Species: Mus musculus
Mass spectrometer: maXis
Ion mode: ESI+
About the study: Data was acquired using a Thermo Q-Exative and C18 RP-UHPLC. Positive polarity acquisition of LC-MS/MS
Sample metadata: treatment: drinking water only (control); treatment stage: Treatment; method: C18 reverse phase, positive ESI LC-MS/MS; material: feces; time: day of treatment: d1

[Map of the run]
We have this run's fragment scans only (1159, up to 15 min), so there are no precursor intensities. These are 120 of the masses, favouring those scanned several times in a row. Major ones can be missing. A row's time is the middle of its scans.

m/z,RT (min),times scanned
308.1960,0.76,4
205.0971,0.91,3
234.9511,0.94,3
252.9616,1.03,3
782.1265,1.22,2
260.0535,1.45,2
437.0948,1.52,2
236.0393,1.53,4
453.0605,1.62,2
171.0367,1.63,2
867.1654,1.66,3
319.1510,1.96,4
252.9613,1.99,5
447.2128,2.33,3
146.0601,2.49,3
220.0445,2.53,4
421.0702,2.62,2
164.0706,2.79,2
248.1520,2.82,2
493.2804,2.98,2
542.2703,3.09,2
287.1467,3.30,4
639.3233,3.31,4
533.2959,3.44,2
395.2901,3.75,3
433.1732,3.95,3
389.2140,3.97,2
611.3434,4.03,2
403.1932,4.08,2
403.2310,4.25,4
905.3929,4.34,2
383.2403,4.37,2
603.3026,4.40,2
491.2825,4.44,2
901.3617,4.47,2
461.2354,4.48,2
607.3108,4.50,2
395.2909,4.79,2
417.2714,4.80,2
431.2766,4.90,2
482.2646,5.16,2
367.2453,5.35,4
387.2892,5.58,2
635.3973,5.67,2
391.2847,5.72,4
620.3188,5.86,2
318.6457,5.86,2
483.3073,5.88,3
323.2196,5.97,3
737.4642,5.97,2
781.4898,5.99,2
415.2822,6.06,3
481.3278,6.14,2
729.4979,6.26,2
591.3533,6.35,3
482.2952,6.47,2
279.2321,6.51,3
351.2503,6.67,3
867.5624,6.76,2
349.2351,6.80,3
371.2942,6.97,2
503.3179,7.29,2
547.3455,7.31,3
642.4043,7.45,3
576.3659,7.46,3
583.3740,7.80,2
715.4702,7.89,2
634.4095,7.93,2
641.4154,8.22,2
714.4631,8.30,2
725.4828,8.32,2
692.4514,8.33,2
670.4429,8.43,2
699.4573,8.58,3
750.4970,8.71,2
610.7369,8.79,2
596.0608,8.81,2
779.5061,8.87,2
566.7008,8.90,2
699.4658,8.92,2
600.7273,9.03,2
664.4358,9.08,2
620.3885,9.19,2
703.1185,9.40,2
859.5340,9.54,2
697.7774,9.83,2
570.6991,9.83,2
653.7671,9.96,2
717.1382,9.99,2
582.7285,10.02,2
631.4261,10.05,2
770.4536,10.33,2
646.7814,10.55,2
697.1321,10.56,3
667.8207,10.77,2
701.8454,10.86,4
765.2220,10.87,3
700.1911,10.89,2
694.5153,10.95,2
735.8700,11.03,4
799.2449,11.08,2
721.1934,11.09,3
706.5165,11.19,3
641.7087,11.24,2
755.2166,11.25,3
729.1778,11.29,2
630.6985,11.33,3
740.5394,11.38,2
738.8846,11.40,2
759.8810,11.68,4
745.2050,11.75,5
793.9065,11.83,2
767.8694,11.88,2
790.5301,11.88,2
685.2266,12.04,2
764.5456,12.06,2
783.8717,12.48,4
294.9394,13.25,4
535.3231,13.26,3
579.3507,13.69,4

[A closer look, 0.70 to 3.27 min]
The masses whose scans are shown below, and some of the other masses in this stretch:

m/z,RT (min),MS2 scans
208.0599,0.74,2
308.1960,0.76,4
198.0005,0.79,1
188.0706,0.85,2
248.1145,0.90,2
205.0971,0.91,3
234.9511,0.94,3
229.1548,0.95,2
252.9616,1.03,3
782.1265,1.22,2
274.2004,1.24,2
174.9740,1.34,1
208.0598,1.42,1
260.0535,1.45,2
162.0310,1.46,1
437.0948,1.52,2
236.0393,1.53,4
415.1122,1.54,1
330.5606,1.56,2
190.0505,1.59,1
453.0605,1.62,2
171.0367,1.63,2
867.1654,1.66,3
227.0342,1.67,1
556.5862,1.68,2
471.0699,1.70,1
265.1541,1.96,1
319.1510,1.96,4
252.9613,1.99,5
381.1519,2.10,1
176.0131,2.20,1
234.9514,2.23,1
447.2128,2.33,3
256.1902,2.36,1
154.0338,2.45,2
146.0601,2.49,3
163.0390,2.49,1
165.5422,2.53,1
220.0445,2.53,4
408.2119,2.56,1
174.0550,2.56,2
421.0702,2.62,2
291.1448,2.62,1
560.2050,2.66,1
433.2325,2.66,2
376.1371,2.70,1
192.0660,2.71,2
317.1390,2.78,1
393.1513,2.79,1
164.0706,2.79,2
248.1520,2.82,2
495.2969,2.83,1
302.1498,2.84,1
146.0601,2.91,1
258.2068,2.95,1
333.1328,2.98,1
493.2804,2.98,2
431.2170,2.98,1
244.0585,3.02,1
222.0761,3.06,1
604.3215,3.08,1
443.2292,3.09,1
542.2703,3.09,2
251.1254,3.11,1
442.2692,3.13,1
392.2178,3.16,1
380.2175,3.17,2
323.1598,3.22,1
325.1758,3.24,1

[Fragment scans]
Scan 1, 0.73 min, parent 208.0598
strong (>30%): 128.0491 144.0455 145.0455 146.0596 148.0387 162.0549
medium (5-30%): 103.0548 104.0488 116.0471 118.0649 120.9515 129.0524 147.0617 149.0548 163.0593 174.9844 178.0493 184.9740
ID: The ion is C10H10NO4+.

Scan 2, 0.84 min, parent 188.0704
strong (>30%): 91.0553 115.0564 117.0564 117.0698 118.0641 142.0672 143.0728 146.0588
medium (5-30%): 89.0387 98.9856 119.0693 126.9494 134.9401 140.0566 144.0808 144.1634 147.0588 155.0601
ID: The ion is C11H10NO2+. Much of the strong signal is not assigned to this ion.

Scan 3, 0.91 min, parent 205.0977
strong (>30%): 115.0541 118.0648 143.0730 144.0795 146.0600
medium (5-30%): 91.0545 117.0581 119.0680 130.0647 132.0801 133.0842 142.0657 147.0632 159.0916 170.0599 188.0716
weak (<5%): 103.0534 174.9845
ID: [M+H]+ of Tryptophan (C11H12N2O2); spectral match. NC(Cc1c[nH]c2ccccc12)C(=O)O Isomers are not excluded. Belongs to Organoheterocyclic compounds > Indoles and derivatives.
Peaks:
170.0599 = C11H8NO+ (loss of H2O + NH3)
159.0916 = C10H11N2+ tryptophan immonium
146.0600 = C9H8NO+ (loss of C2H5NO)
143.0730 = C10H9N+•
142.0657 = C10H8N+ (loss of CH5NO2)
132.0801 = C9H10N+ (loss of C2H3NO2)
130.0647 = C9H8N+ indolylmethyl (quinolinium)
118.0648 = C8H8N+ (loss of C3H5NO2)
117.0581 = C8H7N+•
115.0541 = C9H7+ (loss of C2H6N2O2)
103.0534 = C8H7+
91.0545 = C7H7+

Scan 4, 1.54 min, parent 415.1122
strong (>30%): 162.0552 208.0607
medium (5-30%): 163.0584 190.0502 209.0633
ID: The ion is C20H19N2O8+. (p = 0.98).
Peaks:
208.0607 = C10H10NO4+
190.0502 = C10H8NO3+
162.0552 = C9H8NO2+

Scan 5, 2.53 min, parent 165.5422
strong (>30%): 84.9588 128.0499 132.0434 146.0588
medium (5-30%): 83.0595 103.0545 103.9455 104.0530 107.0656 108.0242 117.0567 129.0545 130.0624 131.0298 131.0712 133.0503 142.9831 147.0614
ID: Unassigned.

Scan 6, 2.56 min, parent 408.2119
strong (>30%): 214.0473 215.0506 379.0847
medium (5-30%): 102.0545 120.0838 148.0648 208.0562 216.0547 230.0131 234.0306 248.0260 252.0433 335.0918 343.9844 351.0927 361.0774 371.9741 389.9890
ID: Tentative composition C20H30N3O6+. A better scan would help confirm this.

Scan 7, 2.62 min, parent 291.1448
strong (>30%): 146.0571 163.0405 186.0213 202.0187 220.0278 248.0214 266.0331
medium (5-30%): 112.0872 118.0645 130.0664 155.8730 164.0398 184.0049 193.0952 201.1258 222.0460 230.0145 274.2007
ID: Tentative composition C14H19N4O3+. A better scan would help confirm this. Much of the strong signal is not assigned to this ion.

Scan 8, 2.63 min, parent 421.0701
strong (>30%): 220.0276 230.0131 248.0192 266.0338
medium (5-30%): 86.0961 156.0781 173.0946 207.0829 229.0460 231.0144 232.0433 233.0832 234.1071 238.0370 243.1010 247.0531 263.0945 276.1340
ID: Small ions: 86.0961 C5H12N+. Often a marker: 86.0961 (leucine or isoleucine immonium); isomers are possible.

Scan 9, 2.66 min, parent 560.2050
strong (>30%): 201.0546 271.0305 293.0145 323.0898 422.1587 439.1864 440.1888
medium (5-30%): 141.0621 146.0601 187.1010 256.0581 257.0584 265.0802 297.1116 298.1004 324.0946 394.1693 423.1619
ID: Candidate ion formulas, none certain: C27H34N3O8S+ 0.09.

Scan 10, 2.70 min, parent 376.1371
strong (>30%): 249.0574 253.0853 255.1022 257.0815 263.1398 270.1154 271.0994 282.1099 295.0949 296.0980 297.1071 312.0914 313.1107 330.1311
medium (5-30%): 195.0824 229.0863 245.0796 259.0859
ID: Tentative composition C19H22NO7+. A better scan would help confirm this.

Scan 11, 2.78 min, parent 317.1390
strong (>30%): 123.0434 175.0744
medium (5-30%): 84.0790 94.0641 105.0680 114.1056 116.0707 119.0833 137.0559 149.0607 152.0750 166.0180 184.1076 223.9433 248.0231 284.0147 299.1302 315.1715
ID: Small ions: 116.0707 C5H10NO2+, 94.0641 C6H8N+.

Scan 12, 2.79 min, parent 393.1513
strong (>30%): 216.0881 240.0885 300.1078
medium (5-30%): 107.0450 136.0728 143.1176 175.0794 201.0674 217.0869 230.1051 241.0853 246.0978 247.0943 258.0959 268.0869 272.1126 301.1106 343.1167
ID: Tentatively COC(=O)NC(C(=O)OC)C(O)Cc1c(C)nc2n(C)c3nc[nH]c3c(=O)n12 (C16H20N6O6, [M+H]+). (p = 0.61).
Peaks:
300.1078 = C14H14N5O3+ (loss of C2H7NO3)
258.0959 = C11H16NO6+
247.0943 = C10H11N6O2+
240.0885 = C12H10N5O+
230.1051 = C13H14N2O2+•
216.0881 = C10H10N5O+
143.1176 = C7H15N2O+
107.0450 = C2H7N2O3+
Candidates for C16H20N6O6 [M+H]+, with the chance of each:
0.61 COC(=O)NC(C(=O)OC)C(O)Cc1c(C)nc2n(C)c3nc[nH]c3c(=O)n12
0.03 COC(=O)NC(CC(O)c1c(C)nc2n(C)c3nc[nH]c3c(=O)n12)C(=O)OC (in silico)
0.36 not listed

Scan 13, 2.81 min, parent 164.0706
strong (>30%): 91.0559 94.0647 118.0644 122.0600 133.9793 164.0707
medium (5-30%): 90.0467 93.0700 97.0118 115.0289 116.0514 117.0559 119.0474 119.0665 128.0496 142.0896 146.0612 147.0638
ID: Ion C9H10NO2+, likely [M+H]+ of C9H9NO2; structure open.

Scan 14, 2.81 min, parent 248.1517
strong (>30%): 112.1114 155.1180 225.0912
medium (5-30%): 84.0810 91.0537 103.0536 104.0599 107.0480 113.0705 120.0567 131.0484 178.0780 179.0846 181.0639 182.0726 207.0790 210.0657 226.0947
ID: Small ions: 155.1180 C8H15N2O+, 113.0705 C5H9N2O+, 112.1114 C7H14N+, 84.0810 C5H10N+. Often a marker: 84.0810 (lysine or pipecolate immonium); isomers are possible.

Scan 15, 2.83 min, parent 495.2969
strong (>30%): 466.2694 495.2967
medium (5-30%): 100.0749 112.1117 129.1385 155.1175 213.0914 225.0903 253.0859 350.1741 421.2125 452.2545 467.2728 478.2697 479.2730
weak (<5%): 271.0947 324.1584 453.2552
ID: Ion C28H39N4O4+, likely [M+H]+ of C28H38N4O4; structure open. (p = 0.94).
Peaks:
495.2967 = C28H39N4O4+ precursor
478.2697 = C28H36N3O4+ (loss of NH3)
466.2694 = C27H36N3O4+ (loss of CH3N)
452.2545 = C26H34N3O4+ (loss of C2H5N)
421.2125 = C25H29N2O4+ (loss of C3H10N2)
350.1741 = C22H24NO3+
324.1584 = C20H22NO3+
253.0859 = C16H13O3+
225.0903 = C15H13O2+
213.0914 = C14H13O2+
155.1175 = C8H15N2O+
129.1385 = C7H17N2+
112.1117 = C7H14N+
100.0749 = C5H10NO+
Candidates for C28H38N4O4 [M+H]+, with the chance of each:
0.14 O=C1CC2NCCCNCCCCN(CCCN1)C(=O)CCc1ccc(O)c(c1)Oc1ccc2cc1 (in silico)
0.03 O=C1CC2NCCCNCCCCN(CCCN1)C(=O)C(Cc1ccc(O)cc1)c1cc2ccc1O (in silico)
0.83 not listed

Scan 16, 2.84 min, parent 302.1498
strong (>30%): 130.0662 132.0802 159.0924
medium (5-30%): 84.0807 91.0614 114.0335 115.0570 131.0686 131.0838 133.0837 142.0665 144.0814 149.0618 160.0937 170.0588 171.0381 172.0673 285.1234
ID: [M+H]+ of C16H19N3O3; probably trp-pro, NC(Cc1c[nH]c2ccccc12)C(=O)N1CCCC1C(=O)O or a near isomer. (p = 0.76). Likely class: Carboxylic acids and derivatives.
Peaks:
285.1234 = C16H17N2O3+ (loss of NH3)
170.0588 = C11H8NO+
159.0924 = C10H11N2+
144.0814 = C10H10N+
132.0802 = C9H10N+
84.0807 = C5H10N+
Candidates for C16H19N3O3 [M+H]+, with the chance of each:
0.47 trp-pro, NC(Cc1c[nH]c2ccccc12)C(=O)N1CCCC1C(=O)O
0.04 COC(=O)C1(NC(=O)C(N)Cc2c[nH]c3ccccc23)CC1
0.04 NC(Cc1cc2ccccc2[nH]1)C(=O)N1CCCC1C(=O)O
0.45 not listed

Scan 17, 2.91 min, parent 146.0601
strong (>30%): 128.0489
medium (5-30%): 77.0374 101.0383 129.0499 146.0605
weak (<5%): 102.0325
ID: The ion is C9H8NO+. A better scan would help confirm this. (p = 0.98).
Peaks:
146.0605 = C9H8NO+ precursor
128.0489 = C9H6N+ (loss of H2O)
101.0383 = C8H5+ (loss of CH3NO)

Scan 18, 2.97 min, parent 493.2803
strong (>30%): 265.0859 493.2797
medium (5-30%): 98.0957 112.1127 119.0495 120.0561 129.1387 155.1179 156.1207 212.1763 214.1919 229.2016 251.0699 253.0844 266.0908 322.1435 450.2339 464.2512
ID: Ion C28H37N4O4+, likely [M+H]+ of C28H36N4O4; structure open. (p = 0.92).
Peaks:
493.2797 = C28H37N4O4+ precursor
464.2512 = C27H34N3O4+ (loss of CH3N)
322.1435 = C20H20NO3+
265.0859 = C17H13O3+
251.0699 = C16H11O3+
229.2016 = C11H25N4O+
214.1919 = C11H24N3O+
212.1763 = C11H22N3O+
155.1179 = C8H15N2O+
129.1387 = C7H17N2+
120.0561 = C6H6N3+
119.0495 = C8H7O+
112.1127 = C7H14N+
98.0957 = C6H12N+
Candidates for C28H36N4O4 [M+H]+, with the chance of each:
0.27 O=C1C2c3cc(ccc3OC2c2ccc(O)cc2)C2CC(O)=NCCCN1CCCCNCCCN2
0.15 O=C1CC2NCCCNCCCCN(CCCN1)C(=O)C=Cc1ccc(O)c(c1)Oc1ccc2cc1
0.14 O=C1CC2NCCCNCCCCN(CCCN1)C(=O)C1c3c(cccc32)OC1c1ccc(O)cc1
0.44 not listed

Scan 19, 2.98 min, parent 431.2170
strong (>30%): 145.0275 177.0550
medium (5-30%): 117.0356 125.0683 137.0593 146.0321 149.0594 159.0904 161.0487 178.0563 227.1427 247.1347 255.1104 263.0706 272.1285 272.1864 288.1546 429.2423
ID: Tentative composition C23H31N2O6+. (p = 0.56).
Peaks:
272.1864 = C14H26NO4+
272.1285 = C16H18NO3+
227.1427 = C16H19O+
177.0550 = C10H9O3+
149.0594 = C9H9O2+
145.0275 = C9H5O2+
137.0593 = C8H9O2+

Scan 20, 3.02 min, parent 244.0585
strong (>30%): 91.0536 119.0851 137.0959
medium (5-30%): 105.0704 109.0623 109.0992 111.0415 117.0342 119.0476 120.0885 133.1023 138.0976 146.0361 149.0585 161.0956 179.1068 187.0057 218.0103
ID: Tentative composition C11H11NNaO4+. Another ion of the same compound would help confirm this.

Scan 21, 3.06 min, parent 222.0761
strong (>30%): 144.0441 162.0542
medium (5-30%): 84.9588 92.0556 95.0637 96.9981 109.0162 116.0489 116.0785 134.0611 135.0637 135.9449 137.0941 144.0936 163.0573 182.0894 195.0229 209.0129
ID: Ion C11H12NO4+, likely [M+H]+ of C11H11NO4; structure open. (p = 0.76).
Peaks:
162.0542 = C9H8NO2+ (loss of C2H4O2)
144.0441 = C9H6NO+ (loss of C2H6O3)
116.0489 = C8H6N+

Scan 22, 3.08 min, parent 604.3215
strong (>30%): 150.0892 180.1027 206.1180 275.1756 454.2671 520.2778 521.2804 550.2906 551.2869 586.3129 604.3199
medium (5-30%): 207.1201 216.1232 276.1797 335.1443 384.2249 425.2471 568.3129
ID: Precursor loses 3 H2O to 550.2906.

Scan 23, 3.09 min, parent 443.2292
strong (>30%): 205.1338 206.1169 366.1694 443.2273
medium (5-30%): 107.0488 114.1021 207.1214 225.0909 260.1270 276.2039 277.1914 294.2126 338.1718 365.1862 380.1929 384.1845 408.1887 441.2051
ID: Small ions: 114.1021 C5H12N3+.

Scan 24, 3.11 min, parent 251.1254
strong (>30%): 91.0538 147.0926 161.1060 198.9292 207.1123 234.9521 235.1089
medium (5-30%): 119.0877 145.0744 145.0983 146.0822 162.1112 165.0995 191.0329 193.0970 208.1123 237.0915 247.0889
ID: Tentative composition C12H20NaO4+. This spectrum alone may not be enough to confirm it. Much of the strong signal is not assigned to this ion.

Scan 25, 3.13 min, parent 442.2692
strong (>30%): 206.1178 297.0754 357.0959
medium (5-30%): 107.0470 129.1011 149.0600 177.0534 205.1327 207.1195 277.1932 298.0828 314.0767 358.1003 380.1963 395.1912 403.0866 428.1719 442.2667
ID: Tentative composition C25H36N3O4+. A better scan would help confirm this.

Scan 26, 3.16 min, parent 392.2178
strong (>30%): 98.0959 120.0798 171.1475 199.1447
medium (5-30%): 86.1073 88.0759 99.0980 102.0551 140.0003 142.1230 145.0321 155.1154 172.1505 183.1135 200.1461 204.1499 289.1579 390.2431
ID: Tentative composition C20H30N3O5+. A better scan would help confirm this. (p = 0.78).
Peaks:
289.1579 = C19H19N3+•
204.1499 = C12H18N3+
199.1447 = C10H19N2O2+
183.1135 = C9H15N2O2+
142.1230 = C8H16NO+
120.0798 = C8H10N+
102.0551 = C4H8NO2+
98.0959 = C6H12N+
88.0759 = C4H10NO+

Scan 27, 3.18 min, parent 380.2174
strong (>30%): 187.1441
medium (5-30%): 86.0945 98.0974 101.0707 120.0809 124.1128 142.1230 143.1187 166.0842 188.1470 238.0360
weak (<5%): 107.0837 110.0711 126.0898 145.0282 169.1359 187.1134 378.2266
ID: Ion C19H30N3O5+, likely [M+H]+ of C19H29N3O5; structure open. A better scan would help confirm this. (p = 0.72).
Peaks:
187.1441 = C9H19N2O2+
145.0282 = C9H5O2+
142.1230 = C8H16NO+
124.1128 = C8H14N+
120.0809 = C8H10N+
110.0711 = C5H8N3+
101.0707 = C4H9N2O+
Candidates for C19H29N3O5 [M+H]+, with the chance of each:
0.10 Thr-Leu-Phe, CC(C)CC(NC(=O)C(N)C(C)O)C(=O)NC(Cc1ccccc1)C(=O)O
0.06 Thr-Ile-Phe, CCC(C)C(NC(=O)C(N)C(C)O)C(=O)NC(Cc1ccccc1)C(=O)O
0.05 Leu-Thr-Phe, CC(C)CC(N)C(=O)NC(C(=O)NC(Cc1ccccc1)C(=O)O)C(C)O
0.79 not listed

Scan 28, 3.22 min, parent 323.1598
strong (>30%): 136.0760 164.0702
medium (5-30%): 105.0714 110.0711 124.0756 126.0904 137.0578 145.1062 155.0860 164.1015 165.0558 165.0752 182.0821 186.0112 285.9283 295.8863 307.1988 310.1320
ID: Ion C16H23N2O5+, likely [M+H]+ of C16H22N2O5; structure open. (p = 0.76).
Peaks:
164.0702 = C9H10NO2+
155.0860 = C12H11+
136.0760 = C8H10NO+
126.0904 = C7H12NO+
124.0756 = C7H10NO+

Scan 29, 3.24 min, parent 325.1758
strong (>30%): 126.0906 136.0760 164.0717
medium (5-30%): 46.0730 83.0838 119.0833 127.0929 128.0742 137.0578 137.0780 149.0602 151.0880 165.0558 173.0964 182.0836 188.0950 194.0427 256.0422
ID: Tentative composition C16H25N2O5+. This spectrum alone may not be enough to confirm it.

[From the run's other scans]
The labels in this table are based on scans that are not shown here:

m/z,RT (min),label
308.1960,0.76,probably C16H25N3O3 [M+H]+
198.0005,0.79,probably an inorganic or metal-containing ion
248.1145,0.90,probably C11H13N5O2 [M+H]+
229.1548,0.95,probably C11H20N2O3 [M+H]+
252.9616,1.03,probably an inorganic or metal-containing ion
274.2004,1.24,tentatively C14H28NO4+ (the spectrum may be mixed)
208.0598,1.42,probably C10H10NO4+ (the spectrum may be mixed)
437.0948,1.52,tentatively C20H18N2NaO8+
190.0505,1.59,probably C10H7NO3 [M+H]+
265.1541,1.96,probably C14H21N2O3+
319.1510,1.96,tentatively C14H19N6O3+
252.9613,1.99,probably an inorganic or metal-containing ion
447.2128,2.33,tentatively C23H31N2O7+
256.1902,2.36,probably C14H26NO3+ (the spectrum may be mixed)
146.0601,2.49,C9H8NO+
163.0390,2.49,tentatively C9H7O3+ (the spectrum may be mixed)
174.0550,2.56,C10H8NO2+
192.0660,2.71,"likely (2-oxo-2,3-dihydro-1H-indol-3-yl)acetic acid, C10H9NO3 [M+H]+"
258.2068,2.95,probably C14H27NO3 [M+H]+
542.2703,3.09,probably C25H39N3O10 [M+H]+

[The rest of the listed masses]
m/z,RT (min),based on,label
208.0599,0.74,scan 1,probably C10H10NO4+
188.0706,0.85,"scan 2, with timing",probably [M+H-NH3]+ of the molecule that gives 205.0971 (putatively Tryptophan)
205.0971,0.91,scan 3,"putatively Tryptophan, C11H12N2O2 [M+H]+"
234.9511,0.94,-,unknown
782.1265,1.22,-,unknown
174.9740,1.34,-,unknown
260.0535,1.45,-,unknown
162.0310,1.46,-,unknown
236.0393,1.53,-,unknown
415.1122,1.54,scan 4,C20H19N2O8+
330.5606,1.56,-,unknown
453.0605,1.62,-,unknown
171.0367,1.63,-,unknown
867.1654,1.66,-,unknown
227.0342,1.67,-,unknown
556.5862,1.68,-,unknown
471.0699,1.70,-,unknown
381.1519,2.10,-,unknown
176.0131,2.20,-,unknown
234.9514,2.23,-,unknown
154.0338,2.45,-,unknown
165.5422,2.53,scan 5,unknown
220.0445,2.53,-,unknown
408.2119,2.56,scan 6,tentatively C20H30N3O6+
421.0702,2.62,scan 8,unknown
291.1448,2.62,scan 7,tentatively C14H19N4O3+ (the spectrum may be mixed)
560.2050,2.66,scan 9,unknown
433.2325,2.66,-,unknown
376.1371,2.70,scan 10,tentatively C19H22NO7+
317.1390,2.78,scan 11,unknown
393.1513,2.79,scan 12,"tentatively COC(=O)NC(C(=O)OC)C(O)Cc1c(C)nc2n(C)c3nc[nH]c3c(=O)n12, C16H20N6O6 [M+H]+"
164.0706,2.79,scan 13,probably C9H9NO2 [M+H]+
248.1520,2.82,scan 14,unknown
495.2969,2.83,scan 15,probably C28H38N4O4 [M+H]+
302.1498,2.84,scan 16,"likely trp-pro or an isomer, C16H19N3O3 [M+H]+"
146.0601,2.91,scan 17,probably C9H8NO+
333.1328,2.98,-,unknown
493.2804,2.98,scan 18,probably C28H36N4O4 [M+H]+
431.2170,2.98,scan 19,tentatively C23H31N2O6+
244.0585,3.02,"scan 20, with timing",probably [M+Na]+ of the molecule that gives 222.0761 (C11H11NO4)
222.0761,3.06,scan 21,probably C11H11NO4 [M+H]+
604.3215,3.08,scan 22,unknown
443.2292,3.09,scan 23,unknown
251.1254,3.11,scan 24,tentatively C12H20NaO4+ (the spectrum may be mixed)
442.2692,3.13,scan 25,tentatively C25H36N3O4+
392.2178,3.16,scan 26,tentatively C20H30N3O5+
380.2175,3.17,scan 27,probably C19H29N3O5 [M+H]+
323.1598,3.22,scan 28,probably C16H22N2O5 [M+H]+
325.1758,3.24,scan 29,tentatively C16H25N2O5+

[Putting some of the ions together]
- At 0.91 min, 2 masses probably come from one molecule, putatively Tryptophan (C11H12N2O2): 205.0971 [M+H]+ and 188.0706 [M+H-NH3]+.
- At 3.06 min, 2 masses probably come from one molecule, C11H11NO4: 222.0761 [M+H]+ and 244.0585 [M+Na]+.